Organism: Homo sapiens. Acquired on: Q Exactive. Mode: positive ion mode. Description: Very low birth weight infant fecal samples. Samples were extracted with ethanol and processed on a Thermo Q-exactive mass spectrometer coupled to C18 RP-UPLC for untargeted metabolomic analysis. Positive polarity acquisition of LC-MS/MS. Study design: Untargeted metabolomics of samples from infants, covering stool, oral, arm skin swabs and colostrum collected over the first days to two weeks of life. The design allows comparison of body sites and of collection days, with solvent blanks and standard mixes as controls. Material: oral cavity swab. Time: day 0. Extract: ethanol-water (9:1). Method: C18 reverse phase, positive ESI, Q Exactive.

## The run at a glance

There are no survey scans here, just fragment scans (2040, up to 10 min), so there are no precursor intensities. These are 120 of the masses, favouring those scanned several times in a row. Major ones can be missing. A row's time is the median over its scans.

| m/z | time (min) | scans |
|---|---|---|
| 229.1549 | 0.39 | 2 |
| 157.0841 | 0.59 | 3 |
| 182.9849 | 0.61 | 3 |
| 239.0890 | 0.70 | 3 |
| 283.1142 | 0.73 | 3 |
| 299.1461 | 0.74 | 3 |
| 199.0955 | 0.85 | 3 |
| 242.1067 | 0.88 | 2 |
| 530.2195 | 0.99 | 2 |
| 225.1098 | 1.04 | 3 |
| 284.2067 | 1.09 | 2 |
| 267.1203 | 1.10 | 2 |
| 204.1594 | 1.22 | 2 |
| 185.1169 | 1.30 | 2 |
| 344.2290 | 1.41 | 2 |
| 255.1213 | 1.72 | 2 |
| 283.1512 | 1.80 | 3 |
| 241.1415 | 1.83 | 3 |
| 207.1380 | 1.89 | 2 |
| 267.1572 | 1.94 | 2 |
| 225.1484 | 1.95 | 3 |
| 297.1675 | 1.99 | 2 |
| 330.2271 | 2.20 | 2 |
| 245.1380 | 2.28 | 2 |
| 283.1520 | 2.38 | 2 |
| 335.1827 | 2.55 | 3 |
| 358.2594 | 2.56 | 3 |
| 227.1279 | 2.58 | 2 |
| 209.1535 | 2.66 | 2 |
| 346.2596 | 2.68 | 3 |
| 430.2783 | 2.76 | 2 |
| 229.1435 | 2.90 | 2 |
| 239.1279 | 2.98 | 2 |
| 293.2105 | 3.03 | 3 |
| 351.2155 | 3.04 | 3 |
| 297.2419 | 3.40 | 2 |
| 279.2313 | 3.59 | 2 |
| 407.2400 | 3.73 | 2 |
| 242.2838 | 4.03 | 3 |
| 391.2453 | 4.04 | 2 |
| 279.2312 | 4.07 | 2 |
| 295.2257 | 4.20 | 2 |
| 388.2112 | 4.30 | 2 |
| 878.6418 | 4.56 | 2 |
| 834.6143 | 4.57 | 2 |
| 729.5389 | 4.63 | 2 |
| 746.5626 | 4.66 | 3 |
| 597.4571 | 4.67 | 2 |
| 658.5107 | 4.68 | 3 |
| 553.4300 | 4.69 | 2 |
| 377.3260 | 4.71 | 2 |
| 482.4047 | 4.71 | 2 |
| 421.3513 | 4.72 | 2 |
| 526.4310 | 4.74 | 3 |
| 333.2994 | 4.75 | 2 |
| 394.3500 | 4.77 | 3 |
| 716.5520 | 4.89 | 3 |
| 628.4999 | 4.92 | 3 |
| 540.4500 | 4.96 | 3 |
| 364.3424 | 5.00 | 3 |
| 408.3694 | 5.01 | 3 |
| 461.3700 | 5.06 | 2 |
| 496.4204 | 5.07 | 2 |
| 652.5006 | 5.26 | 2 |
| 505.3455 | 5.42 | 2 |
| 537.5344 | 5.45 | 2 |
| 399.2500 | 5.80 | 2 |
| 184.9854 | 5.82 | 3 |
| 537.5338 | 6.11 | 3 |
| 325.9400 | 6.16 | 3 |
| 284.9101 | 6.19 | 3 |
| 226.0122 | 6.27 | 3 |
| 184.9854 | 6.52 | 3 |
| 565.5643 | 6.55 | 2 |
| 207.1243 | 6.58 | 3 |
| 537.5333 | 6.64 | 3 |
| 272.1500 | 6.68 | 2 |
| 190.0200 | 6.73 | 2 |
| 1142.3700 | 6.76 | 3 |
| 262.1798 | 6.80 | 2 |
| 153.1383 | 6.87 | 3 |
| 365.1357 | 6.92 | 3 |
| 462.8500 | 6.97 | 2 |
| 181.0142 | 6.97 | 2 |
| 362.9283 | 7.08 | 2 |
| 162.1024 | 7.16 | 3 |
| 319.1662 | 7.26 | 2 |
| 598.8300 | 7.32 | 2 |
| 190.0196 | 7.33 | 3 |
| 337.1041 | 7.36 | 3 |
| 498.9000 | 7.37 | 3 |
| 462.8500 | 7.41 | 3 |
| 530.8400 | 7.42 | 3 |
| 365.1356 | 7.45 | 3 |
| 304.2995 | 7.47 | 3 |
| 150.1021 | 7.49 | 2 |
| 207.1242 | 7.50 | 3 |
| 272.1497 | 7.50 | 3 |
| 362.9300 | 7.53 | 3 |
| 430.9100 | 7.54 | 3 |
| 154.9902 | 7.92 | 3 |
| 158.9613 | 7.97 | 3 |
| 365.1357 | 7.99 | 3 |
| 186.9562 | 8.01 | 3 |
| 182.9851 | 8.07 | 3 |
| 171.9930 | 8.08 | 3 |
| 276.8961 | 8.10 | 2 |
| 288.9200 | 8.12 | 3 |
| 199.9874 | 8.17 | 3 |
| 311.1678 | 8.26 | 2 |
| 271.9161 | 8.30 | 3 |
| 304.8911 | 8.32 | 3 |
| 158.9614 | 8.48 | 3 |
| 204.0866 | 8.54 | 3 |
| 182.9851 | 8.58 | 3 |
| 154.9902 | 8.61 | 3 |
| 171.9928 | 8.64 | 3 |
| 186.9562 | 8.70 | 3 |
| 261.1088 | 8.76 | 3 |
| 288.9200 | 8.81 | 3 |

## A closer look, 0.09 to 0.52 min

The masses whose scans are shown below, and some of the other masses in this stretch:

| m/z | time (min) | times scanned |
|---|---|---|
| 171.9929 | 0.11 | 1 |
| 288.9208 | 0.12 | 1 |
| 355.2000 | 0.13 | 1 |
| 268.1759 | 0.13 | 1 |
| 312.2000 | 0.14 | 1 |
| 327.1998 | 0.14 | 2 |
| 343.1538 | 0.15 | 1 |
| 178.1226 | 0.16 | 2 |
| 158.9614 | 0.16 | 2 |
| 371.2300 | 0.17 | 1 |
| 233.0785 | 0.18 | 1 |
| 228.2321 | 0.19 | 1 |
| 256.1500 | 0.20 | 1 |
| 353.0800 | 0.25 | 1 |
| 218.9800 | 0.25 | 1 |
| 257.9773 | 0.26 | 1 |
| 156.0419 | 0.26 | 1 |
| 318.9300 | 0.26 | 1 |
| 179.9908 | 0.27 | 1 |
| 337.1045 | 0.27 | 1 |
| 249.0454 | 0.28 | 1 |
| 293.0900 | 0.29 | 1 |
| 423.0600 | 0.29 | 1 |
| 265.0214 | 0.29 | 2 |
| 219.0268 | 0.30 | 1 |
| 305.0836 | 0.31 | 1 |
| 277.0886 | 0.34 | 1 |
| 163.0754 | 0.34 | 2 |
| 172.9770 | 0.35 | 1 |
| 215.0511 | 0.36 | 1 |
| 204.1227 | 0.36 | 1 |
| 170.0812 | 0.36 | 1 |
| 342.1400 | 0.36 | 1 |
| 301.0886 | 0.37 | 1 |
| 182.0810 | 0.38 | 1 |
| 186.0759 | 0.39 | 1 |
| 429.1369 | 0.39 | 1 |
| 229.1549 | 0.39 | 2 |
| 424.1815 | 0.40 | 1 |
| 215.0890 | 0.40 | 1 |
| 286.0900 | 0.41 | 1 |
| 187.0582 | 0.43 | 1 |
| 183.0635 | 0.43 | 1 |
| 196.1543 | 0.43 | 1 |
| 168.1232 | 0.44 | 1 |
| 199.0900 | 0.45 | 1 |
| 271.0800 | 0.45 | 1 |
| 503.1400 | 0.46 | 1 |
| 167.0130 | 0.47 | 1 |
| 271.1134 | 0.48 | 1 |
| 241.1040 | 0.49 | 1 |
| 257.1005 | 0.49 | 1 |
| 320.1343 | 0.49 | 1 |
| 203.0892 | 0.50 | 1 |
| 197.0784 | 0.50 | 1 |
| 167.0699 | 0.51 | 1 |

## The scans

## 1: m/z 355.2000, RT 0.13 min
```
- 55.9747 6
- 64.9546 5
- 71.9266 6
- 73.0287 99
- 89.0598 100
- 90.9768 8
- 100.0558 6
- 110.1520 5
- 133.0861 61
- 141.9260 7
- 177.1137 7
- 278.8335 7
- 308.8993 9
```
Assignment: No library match. No formula scored well. Low-mass fragments fit 89.0598 C4H9O2+, 73.0287 C3H5O2+. Commonly read as 89.0598 (polyethylene glycol unit), though other structures fit.

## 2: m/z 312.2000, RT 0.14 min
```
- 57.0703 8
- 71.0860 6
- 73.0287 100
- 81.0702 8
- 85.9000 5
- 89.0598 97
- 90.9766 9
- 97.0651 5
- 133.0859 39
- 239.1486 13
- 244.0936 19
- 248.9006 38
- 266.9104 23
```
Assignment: C13H30NO7+; most likely C13H26O7 as [M+NH4]+. No structure assigned. A better scan would help confirm this. Confidence 0.80.
Structure candidates for C13H26O7 [M+NH4]+, most likely first:
- O=CCCOCCOCCOCCOCCOCCO (in silico), p=0.14
- OCCOCCOCCOCCOCCOCC1CO1, p=0.05
- not listed, p=0.81
Peak assignments:
- 57.0703 C4H9+
- 71.0860 C5H11+
- 73.0287 C3H5O2+
- 81.0702 C6H9+
- 89.0598 C4H9O2+
- 97.0651 C6H9O+
- 133.0859 C6H13O3+
- 239.1486 C10H23O6+ (loss of C3H7NO)

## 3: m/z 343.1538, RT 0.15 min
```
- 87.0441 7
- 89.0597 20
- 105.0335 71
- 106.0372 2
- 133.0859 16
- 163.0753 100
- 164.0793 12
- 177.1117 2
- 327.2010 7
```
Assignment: Tentatively Di(propylene glycol) dibenzoate, CC(COCC(C)OC(=O)c1ccccc1)OC(=O)c1ccccc1 (C20H22O5, [M+H]+). Confidence 0.59.
Structure candidates for C20H22O5 [M+H]+, most likely first:
- Di(propylene glycol) dibenzoate, CC(COCC(C)OC(=O)c1ccccc1)OC(=O)c1ccccc1, p=0.59
- 2-(2-benzoyloxypropoxy)propyl benzoate, CC(COC(=O)c1ccccc1)OCC(C)OC(=O)c1ccccc1, p=0.11
- 3-(3-benzoyloxypropoxy)propyl benzoate, O=C(OCCCOCCCOC(=O)c1ccccc1)c1ccccc1, p=0.10
- 2-(1-benzoyloxypropan-2-yloxy)propyl benzoate, CC(COC(=O)c1ccccc1)OC(C)COC(=O)c1ccccc1, p=0.09
- not listed, p=0.11
Peak assignments:
- 87.0441 C4H7O2+
- 105.0335 C7H5O+
- 163.0753 C10H11O2+

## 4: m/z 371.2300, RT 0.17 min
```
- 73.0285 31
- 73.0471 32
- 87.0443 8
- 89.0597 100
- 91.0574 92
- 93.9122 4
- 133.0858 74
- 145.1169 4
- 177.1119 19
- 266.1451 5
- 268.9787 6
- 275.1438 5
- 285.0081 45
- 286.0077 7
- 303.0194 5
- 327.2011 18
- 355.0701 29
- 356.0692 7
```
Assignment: Tentatively Octaethylene glycol, OCCOCCOCCOCCOCCOCCOCCOCCO (C16H34O9, [M+H]+). Confidence 0.50.
Structure candidates for C16H34O9 [M+H]+, most likely first:
- Octaethylene glycol, OCCOCCOCCOCCOCCOCCOCCOCCO, p=0.50
- not listed, p=0.50
Peak assignments:
- 73.0285 C3H5O2+
- 87.0443 C4H7O2+
- 89.0597 C4H9O2+
- 133.0858 C6H13O3+
- 177.1119 C8H17O4+
- 327.2011 C14H31O8+ (loss of C2H4O)

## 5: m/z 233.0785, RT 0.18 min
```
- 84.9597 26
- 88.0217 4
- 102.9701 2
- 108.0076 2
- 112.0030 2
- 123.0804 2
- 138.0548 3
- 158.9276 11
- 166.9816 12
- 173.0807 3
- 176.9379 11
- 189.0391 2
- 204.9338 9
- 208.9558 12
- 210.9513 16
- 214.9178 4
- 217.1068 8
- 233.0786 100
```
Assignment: Likely inorganic or metal-containing ion. Confidence 0.80.

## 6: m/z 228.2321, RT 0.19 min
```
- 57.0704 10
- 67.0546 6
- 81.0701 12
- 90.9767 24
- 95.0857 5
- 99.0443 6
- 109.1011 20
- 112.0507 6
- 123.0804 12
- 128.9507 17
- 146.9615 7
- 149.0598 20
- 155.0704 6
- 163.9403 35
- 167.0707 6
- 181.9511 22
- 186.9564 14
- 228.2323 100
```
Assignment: Best ion formula, uncertain: C14H30NO+. A better scan would help confirm this.

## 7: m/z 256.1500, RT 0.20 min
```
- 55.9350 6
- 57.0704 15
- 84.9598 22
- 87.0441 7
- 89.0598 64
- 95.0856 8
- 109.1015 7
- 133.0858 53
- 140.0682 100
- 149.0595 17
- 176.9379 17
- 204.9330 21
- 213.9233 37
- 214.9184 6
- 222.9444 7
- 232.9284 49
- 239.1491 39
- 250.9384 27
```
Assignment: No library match. No formula scored well. Low-mass fragments fit 109.1015 C8H13+, 89.0598 C4H9O2+, 87.0441 C4H7O2+, 57.0704 C4H9+. Commonly read as 89.0598 (polyethylene glycol unit), though other structures fit.

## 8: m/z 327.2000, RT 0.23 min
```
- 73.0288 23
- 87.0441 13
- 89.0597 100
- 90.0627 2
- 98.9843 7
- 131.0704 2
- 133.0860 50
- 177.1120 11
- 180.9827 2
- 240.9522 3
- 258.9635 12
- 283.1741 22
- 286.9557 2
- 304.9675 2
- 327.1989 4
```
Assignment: Tentatively heptaethylene glycol, OCCOCCOCCOCCOCCOCCOCCO (C14H30O8, [M+H]+). Confidence 0.58.
Structure candidates for C14H30O8 [M+H]+, most likely first:
- heptaethylene glycol, OCCOCCOCCOCCOCCOCCOCCO, p=0.58
- not listed, p=0.42
Peak assignments:
- 73.0288 C3H5O2+
- 87.0441 C4H7O2+
- 89.0597 C4H9O2+
- 133.0860 C6H13O3+
- 177.1120 C8H17O4+
- 283.1741 C12H27O7+ (loss of C2H4O)
- 327.1989 precursor

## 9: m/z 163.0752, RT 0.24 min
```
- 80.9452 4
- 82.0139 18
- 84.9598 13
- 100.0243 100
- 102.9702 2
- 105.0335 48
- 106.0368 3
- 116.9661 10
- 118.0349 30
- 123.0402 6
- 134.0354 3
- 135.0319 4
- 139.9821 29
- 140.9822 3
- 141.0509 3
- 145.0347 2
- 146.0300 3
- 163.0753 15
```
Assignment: Best ion formula, uncertain: C10H11O2+. May be an in-source fragment. Much of the strong signal is not assigned to this ion.

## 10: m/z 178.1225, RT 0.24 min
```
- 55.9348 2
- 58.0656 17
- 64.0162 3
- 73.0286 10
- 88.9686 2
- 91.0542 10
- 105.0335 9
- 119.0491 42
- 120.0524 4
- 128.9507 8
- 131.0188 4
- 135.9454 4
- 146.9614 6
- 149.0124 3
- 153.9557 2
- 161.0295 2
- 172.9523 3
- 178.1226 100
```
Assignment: C11H16NO+; most likely C11H16NO as [M]+. No structure assigned. Confidence 0.82.
Structure candidates for C11H16NO [M]+, most likely first:
- trimethyl(phenacyl)azanium, C[N+](C)(C)CC(=O)c1ccccc1, p=0.52
- not listed, p=0.48
Peak assignments:
- 58.0656 C3H8N+
- 91.0542 C7H7+ (loss of C4H9NO)
- 105.0335 C7H5O+ (loss of C4H11N)
- 119.0491 C8H7O+ (loss of C3H9N)
- 178.1226 precursor

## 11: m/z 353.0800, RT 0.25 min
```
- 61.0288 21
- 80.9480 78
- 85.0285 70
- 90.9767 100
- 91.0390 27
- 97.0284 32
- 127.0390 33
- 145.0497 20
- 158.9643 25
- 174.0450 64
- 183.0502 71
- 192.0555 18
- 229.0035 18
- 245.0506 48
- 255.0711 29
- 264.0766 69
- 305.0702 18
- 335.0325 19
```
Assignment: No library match. No formula scored well. Low-mass fragments fit 91.0390 C3H7O3+, 85.0285 C4H5O2+, 61.0288 C2H5O2+.

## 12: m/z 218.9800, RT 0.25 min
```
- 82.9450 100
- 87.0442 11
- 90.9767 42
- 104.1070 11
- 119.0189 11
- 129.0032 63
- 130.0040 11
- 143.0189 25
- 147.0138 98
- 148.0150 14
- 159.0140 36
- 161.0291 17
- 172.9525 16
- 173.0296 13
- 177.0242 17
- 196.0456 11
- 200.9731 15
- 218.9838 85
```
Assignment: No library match. No formula scored well.

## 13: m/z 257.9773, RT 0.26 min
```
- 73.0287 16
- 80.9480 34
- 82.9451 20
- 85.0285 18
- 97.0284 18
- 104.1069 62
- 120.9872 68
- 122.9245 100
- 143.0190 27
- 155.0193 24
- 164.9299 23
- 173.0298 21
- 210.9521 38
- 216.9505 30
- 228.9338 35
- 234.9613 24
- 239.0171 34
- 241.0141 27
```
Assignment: Likely inorganic or metal-containing ion. A better scan would help confirm this. Confidence 0.78.

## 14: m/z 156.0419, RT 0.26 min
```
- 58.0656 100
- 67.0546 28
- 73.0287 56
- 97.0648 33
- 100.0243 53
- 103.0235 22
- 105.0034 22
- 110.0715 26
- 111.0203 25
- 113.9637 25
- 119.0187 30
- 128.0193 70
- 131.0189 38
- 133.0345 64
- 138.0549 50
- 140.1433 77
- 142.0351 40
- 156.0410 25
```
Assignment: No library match. No formula scored well. Mass differences fit CH3NO to 111.0203, H3PO4 to 58.0656. Low-mass fragments fit 73.0287 C3H5O2+, 58.0656 C3H8N+.

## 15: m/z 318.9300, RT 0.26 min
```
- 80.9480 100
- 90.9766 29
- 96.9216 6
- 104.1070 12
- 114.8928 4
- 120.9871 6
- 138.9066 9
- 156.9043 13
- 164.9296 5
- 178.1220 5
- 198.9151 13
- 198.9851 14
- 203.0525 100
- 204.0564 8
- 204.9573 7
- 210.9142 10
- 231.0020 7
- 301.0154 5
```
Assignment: Likely inorganic or metal-containing ion. Confidence 0.80.

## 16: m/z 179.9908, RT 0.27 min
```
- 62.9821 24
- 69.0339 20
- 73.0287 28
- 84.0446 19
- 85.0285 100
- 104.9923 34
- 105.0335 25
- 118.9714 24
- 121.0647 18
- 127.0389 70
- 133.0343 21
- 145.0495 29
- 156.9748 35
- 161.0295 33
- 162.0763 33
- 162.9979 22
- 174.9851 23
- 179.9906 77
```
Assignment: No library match. No formula scored well.

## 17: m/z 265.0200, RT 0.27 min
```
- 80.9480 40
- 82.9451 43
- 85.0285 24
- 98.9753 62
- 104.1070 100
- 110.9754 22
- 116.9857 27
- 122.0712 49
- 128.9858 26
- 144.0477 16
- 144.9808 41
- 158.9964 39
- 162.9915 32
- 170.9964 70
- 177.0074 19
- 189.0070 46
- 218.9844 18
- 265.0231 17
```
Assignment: Probably not a sample metabolite as such: calcium adduct ion, CaC11H13O3S+. Confidence 0.60.

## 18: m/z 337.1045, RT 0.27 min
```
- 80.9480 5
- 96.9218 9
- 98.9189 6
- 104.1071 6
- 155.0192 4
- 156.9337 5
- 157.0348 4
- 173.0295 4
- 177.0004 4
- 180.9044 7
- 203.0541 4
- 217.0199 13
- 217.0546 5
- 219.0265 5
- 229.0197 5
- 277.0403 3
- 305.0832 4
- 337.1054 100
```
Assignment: Best ion formula, uncertain: C18H18NaO5+. A better scan would help confirm this.

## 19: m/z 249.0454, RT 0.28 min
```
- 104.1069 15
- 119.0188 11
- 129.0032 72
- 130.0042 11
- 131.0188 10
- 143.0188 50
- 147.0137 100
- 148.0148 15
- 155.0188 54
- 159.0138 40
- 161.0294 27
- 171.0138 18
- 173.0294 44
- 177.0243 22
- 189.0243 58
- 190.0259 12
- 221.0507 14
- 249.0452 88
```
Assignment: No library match. No formula scored well. Mass differences fit CO to 221.0507, C2H4O2 to 189.0243.

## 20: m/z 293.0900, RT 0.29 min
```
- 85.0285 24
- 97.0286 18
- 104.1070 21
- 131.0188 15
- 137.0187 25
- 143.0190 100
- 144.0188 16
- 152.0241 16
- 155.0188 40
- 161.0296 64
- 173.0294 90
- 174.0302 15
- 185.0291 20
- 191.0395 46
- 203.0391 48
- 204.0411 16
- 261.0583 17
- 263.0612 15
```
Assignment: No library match. No formula scored well. Low-mass fragments fit 104.1070 C5H14NO+, 85.0285 C4H5O2+. Commonly read as 104.1070 (choline), though other structures fit.

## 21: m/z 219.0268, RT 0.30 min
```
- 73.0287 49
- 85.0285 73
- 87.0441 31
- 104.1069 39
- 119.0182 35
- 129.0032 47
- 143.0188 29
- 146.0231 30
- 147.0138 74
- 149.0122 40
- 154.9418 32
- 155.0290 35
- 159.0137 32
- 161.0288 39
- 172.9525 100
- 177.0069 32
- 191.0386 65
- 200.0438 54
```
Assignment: Best ion formula, uncertain: C6H12KO6+. A better scan would help confirm this. Much of the strong signal is not assigned to this ion.

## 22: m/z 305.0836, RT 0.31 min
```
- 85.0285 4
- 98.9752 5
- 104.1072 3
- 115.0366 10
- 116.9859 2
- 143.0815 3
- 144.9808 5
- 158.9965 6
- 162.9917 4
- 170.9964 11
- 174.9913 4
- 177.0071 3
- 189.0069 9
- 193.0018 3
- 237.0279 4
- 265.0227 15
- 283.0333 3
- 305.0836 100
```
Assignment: Likely metal adduct ion. Confidence 0.60.

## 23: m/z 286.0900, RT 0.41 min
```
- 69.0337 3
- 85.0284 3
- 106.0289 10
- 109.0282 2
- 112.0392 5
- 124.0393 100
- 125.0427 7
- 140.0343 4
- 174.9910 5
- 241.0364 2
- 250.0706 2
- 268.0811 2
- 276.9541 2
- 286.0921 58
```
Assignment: Composition C12H16NO7+; not identified further. Confidence 1.00.
Structure candidates, most likely first:
- Buchananine, O=C(OCC1OC(O)C(O)C(O)C1O)c1cccnc1 as [M+H]+, p=0.25
- O=CC(O)C(O)C(O)C(O)COC(=O)c1ccncc1 as [M+H]+, p=0.06
- O=CC(O)C(O)C(O)C(O)COC(=O)c1cccnc1 as [M+H]+, p=0.05
- N-Glucosylnicotinate, O=C(O)c1ccc[n+](C2OC(CO)C(O)C(O)C2O)c1 as [M]+, p=0.03
- not listed, p=0.61
Peak assignments:
- 106.0289 C6H4NO+
- 112.0392 C5H6NO2+
- 124.0393 C6H6NO2+
- 140.0343 C6H6NO3+
- 286.0921 precursor

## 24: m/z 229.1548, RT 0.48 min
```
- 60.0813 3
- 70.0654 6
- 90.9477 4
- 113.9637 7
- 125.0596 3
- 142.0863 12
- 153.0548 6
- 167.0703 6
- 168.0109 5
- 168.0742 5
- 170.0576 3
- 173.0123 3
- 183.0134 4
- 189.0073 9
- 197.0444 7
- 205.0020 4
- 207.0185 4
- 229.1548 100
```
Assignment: Best ion formula, uncertain: C11H21N2O3+. A better scan would help confirm this.

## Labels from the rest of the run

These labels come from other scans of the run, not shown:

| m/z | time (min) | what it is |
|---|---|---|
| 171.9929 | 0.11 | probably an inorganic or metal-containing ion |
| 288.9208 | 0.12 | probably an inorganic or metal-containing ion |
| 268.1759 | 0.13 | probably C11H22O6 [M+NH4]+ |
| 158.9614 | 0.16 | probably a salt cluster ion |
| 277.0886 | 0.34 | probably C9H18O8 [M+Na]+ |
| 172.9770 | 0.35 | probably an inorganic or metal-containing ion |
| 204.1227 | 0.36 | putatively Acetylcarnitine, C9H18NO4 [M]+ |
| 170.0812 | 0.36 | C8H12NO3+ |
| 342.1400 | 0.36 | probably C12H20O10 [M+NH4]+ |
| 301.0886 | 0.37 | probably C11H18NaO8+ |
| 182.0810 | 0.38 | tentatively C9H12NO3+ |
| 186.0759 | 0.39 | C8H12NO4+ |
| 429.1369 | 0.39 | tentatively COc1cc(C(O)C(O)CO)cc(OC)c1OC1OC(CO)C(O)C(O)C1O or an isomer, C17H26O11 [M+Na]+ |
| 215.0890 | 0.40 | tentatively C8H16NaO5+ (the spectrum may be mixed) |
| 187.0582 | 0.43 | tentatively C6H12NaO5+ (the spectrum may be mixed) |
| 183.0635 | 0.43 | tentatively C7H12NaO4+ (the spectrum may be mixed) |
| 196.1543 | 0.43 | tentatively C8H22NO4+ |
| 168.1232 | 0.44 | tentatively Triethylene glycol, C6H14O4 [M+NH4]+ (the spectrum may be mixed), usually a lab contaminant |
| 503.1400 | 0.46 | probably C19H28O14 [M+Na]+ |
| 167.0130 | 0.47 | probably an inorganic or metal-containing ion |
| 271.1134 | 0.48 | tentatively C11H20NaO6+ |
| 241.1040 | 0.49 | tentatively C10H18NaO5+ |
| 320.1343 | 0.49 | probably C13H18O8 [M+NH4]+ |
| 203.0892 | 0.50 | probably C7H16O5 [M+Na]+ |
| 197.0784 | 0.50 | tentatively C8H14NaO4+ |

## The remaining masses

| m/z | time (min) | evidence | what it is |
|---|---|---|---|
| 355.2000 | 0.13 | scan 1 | unknown |
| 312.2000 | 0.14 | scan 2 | probably C13H26O7 [M+NH4]+ |
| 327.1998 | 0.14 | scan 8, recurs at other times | tentatively heptaethylene glycol, C14H30O8 [M+H]+, usually a lab contaminant (perhaps background, or a peak's tail) |
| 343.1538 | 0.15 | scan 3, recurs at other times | tentatively Di(propylene glycol) dibenzoate, C20H22O5 [M+H]+, usually a lab contaminant (perhaps background, or a peak's tail) |
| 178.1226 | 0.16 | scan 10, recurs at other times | probably C11H16NO [M]+ (perhaps background, or a peak's tail) |
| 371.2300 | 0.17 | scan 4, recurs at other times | tentatively Octaethylene glycol, C16H34O9 [M+H]+, usually a lab contaminant (perhaps background, or a peak's tail) |
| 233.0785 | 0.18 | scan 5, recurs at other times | probably an inorganic or metal-containing ion (perhaps background, or a peak's tail) |
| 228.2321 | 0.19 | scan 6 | tentatively C14H30NO+ |
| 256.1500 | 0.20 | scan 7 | unknown |
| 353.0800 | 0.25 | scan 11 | unknown |
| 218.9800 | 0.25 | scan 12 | unknown |
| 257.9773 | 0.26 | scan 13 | probably an inorganic or metal-containing ion |
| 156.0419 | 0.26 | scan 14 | unknown |
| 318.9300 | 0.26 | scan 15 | probably an inorganic or metal-containing ion |
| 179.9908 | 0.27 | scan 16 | unknown |
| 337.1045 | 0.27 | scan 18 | tentatively C18H18NaO5+ |
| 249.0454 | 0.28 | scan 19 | unknown |
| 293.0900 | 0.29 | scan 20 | unknown |
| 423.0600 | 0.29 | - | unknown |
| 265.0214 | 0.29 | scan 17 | probably a calcium adduct ion |
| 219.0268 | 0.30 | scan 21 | tentatively C6H12KO6+ (the spectrum may be mixed) |
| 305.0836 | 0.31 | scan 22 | probably a metal adduct ion |
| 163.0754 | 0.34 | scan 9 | tentatively C10H11O2+ (the spectrum may be mixed) |
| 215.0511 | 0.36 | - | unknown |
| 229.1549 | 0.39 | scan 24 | tentatively C11H21N2O3+ |
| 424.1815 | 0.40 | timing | probably [M+NH4]+ of the molecule that gives 429.1369 (C17H26O11) |
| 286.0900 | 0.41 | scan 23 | C12H16NO7+ |
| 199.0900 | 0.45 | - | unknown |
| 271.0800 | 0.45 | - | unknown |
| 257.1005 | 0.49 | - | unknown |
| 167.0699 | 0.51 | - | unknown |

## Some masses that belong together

- At 0.39 min, 2 masses probably come from one molecule, tentatively COc1cc(C(O)C(O)CO)cc(OC)c1OC1OC(CO)C(O)C(O)C1O or an isomer (C17H26O11): 429.1369 [M+Na]+ and 424.1815 [M+NH4]+.